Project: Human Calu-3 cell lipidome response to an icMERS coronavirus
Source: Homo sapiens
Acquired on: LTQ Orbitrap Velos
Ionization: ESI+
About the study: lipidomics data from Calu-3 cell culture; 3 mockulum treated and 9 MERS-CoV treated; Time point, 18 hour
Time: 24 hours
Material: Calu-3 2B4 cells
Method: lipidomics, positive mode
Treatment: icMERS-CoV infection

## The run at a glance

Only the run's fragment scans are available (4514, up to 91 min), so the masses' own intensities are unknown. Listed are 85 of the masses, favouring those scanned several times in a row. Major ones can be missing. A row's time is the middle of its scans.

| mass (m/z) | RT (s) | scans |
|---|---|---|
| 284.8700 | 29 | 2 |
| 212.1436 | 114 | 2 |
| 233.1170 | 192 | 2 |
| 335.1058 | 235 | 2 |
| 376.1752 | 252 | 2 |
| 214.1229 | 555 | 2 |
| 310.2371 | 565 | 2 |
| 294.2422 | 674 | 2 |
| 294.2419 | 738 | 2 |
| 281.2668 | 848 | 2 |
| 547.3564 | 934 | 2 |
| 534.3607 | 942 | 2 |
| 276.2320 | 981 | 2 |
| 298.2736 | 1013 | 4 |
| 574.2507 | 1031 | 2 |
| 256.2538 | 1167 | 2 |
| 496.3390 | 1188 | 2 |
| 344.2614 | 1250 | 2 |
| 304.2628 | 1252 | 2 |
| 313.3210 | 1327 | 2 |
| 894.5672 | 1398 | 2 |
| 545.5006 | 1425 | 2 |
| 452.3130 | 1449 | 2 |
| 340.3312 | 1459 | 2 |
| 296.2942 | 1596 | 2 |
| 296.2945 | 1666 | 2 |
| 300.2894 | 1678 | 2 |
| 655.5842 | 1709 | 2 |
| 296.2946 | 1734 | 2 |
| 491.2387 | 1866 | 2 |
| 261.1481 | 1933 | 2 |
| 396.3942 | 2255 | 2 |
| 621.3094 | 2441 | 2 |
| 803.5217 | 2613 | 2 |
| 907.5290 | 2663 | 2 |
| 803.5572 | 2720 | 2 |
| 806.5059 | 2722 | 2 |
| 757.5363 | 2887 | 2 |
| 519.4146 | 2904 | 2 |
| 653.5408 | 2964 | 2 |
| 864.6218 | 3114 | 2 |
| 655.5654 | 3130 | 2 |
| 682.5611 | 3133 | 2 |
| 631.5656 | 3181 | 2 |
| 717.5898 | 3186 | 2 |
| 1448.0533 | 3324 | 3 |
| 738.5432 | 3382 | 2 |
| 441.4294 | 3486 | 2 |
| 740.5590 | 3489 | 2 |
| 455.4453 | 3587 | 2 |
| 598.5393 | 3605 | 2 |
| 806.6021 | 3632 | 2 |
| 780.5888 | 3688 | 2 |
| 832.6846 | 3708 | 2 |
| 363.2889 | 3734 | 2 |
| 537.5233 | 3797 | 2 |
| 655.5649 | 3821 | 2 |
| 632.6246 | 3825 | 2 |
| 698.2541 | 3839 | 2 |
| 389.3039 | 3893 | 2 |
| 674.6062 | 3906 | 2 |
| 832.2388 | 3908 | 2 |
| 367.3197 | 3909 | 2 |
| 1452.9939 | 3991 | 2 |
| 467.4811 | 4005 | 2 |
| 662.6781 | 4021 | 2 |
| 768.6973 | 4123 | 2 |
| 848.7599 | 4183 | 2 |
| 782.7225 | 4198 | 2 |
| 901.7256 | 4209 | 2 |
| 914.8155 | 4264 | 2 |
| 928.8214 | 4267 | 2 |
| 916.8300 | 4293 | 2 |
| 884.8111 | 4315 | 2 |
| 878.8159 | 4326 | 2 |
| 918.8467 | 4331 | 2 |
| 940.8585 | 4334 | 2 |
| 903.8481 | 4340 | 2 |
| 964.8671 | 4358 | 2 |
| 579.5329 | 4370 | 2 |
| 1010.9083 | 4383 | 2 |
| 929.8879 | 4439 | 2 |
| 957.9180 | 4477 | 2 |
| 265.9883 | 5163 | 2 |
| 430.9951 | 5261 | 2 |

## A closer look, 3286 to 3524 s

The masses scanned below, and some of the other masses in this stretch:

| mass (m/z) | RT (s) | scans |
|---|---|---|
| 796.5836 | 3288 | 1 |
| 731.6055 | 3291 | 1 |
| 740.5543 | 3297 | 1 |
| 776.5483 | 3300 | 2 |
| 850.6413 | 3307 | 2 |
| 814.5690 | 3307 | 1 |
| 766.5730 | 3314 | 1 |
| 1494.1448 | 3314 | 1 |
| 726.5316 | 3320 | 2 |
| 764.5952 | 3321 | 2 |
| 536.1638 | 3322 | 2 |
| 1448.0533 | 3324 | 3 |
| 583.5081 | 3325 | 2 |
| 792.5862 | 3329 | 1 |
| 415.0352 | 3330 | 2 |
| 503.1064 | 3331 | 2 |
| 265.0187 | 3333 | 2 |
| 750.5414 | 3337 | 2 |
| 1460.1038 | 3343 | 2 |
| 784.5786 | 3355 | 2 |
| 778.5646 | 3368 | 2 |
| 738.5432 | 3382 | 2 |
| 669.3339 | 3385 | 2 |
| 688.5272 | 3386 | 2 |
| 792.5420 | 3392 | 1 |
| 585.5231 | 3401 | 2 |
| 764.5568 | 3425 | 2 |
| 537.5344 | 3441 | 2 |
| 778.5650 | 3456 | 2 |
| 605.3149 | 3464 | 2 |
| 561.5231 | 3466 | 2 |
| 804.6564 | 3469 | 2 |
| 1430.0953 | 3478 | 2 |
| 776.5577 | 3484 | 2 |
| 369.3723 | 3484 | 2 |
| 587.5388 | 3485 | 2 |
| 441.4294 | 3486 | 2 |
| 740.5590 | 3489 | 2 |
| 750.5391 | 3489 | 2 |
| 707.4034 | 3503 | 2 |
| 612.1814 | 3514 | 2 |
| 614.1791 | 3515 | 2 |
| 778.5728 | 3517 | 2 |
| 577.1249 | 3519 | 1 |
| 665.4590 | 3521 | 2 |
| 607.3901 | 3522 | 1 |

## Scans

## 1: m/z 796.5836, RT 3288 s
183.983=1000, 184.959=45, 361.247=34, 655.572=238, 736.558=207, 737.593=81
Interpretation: Best ion formula, uncertain: C45H83NO8P+. Much of the strong signal is not assigned to this ion.

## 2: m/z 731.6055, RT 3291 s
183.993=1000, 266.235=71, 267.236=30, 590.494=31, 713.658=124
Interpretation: Best ion formula, uncertain: C41H84N2O6P+. A better scan would help confirm this.

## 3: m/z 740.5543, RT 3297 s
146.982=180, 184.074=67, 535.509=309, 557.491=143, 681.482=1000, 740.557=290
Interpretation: A weak lead: PC O-32:1, C40H80NO7P, [M+Na]+.
Peak assignments:
  146.982 C2H5NaO4P+
  681.482 C37H71NaO7P+ loss of C3H9N
  740.557 precursor

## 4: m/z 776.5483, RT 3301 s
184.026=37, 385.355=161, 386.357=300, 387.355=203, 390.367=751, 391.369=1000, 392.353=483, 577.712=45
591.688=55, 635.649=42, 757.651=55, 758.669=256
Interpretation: Best ion formula, uncertain: C45H77NO7P+. The selected precursor is its M+2 isotope peak.

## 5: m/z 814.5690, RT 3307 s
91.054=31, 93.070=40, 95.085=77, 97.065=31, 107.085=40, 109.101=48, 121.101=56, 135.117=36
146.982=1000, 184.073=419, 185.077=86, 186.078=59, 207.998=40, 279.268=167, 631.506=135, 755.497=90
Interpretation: Probably PC O-38:6, C46H82NO7P, as [M+Na]+.
Peak assignments:
  93.070 C7H9+
  95.085 C7H11+
  107.085 C8H11+
  109.101 C8H13+
  121.101 C9H13+
  146.982 C2H5NaO4P+
  207.998 C3H8NNaO6P+
  279.268 C19H35O+
  755.497 C43H73NaO7P+ loss of C3H9N

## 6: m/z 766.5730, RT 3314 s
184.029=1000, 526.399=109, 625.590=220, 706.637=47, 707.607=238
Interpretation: A weak lead: PC 36:3, C44H82NO8P, [M+H-H2O]+. A better scan would help confirm this.
Peak assignments:
  184.029 C8H9O3P+•
  625.590 C43H77O2+

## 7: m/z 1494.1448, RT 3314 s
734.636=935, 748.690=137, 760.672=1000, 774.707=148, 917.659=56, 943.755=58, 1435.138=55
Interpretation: Best ion formula, uncertain: C80H164N2NaO16P2+. Another ion of the same compound would help confirm this. Much of the strong signal is not assigned to this ion.

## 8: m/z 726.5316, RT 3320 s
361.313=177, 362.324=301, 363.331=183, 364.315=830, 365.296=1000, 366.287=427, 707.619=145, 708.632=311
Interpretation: Best ion formula, uncertain: C41H75NO7P+. The selected precursor is its M+2 isotope peak.

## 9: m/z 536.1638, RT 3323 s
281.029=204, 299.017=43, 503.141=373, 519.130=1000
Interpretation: Likely siloxane background ion. A better scan would help confirm this.

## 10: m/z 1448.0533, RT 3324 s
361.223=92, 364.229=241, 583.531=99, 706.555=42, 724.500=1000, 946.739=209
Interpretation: Best ion formula, uncertain: C82H149N2O14P2+. Another ion of the same compound would help confirm this. Much of the strong signal is not assigned to this ion.

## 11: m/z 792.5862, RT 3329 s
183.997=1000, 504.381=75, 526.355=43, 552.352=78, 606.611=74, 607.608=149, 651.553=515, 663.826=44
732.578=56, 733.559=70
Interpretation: Best ion formula, uncertain: C46H83NO7P+. A better scan would help confirm this. Much of the strong signal is not assigned to this ion.

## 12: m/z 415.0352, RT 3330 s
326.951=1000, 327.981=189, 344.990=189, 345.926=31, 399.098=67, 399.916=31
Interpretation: Likely inorganic or metal-containing ion. A better scan would help confirm this.

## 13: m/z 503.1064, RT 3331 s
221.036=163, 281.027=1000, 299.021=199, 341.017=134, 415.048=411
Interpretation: Likely siloxane background ion. A better scan would help confirm this.

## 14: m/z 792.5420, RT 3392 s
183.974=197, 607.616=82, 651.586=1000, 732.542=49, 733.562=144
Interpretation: Best ion formula, uncertain: C43H78NNaO8P+. The selected precursor is its M+2 isotope peak.

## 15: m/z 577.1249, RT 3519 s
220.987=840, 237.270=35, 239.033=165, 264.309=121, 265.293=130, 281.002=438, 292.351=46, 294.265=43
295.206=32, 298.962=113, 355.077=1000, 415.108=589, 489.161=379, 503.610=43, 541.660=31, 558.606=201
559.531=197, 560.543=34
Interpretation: Likely siloxane background ion. A better scan would help confirm this.

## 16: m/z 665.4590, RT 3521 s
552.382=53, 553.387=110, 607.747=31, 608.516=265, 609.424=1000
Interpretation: Tentatively Tris(2,4-di-tert-butylphenyl)phosphate, CC(C)(C)c1ccc(OP(=O)(Oc2ccc(C(C)(C)C)cc2C(C)(C)C)Oc2ccc(C(C)(C)C)cc2C(C)(C)C)c(C(C)(C)C)c1 (C42H63O4P, [M+H]+). The selected precursor is its M+2 isotope peak.

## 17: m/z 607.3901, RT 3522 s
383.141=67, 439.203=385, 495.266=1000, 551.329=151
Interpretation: Likely formula C38H55O4P ([M+H]+, ion C38H56O4P+). Class: Organic phosphoric acids and derivatives.
Peak assignments:
  383.141 C22H24O4P+
  439.203 C26H32O4P+
  495.266 C30H40O4P+
  551.329 C34H48O4P+ loss of C4H8
Structure candidates for C38H55O4P [M+H]+, most likely first:
  0.16 CC(C)(C)c1ccc(OP(=O)(Oc2ccc(C(C)(C)C)cc2C(C)(C)C)Oc2ccc(C(C)(C)C)cc2C(C)(C)C)cc1 (in silico)
  0.04 (2-tert-butylphenyl) bis(2,4-ditert-butylphenyl) phosphate, CC(C)(C)c1ccc(OP(=O)(Oc2ccccc2C(C)(C)C)Oc2ccc(C(C)(C)C)cc2C(C)(C)C)c(C(C)(C)C)c1
  0.80 none of these

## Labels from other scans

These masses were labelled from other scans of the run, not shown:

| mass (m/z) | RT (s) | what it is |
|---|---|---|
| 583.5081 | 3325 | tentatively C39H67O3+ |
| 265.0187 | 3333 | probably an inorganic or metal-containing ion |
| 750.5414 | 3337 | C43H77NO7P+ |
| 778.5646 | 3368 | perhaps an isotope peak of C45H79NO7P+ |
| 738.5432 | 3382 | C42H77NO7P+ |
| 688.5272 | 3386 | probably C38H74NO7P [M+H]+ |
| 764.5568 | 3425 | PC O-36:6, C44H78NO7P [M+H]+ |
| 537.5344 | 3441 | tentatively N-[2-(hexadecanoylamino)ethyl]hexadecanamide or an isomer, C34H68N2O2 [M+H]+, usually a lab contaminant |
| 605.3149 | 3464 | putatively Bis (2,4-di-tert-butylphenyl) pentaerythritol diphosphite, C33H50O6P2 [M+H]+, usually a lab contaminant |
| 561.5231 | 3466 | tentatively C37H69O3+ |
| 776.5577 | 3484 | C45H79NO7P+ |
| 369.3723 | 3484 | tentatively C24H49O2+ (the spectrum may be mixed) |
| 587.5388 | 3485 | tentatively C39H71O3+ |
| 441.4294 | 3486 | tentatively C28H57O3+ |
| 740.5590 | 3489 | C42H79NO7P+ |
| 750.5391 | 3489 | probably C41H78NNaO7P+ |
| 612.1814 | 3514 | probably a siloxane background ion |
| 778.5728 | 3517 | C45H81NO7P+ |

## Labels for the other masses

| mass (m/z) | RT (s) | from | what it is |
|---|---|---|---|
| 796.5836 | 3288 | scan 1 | tentatively C45H83NO8P+ (the spectrum may be mixed) |
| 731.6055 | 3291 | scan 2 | tentatively C41H84N2O6P+ |
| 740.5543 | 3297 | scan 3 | tentatively PC O-32:1, C40H80NO7P [M+Na]+ |
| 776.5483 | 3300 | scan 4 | perhaps an isotope peak of C45H77NO7P+ |
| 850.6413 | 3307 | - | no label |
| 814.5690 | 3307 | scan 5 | likely PC O-38:6, C46H82NO7P [M+Na]+ |
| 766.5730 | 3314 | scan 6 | tentatively PC 36:3, C44H82NO8P [M+H-H2O]+ |
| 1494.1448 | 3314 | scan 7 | tentatively C80H164N2NaO16P2+ (the spectrum may be mixed) |
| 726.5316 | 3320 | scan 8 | perhaps an isotope peak of C41H75NO7P+ |
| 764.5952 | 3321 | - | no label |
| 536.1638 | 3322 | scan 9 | probably a siloxane background ion |
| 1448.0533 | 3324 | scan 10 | tentatively C82H149N2O14P2+ (the spectrum may be mixed) |
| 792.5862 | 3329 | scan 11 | tentatively C46H83NO7P+ (the spectrum may be mixed) |
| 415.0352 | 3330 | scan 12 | probably an inorganic or metal-containing ion |
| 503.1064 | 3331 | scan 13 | probably a siloxane background ion |
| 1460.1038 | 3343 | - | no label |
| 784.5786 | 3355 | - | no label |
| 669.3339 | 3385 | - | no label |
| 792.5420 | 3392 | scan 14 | perhaps an isotope peak of C43H78NNaO8P+ |
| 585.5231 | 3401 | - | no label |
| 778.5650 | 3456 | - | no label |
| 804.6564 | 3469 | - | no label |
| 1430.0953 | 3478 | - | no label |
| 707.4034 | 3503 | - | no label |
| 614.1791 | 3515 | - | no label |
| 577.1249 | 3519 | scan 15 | probably a siloxane background ion |
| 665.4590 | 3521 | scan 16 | perhaps an isotope peak of C42H64O4P+ |
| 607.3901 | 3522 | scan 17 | probably C38H55O4P [M+H]+ |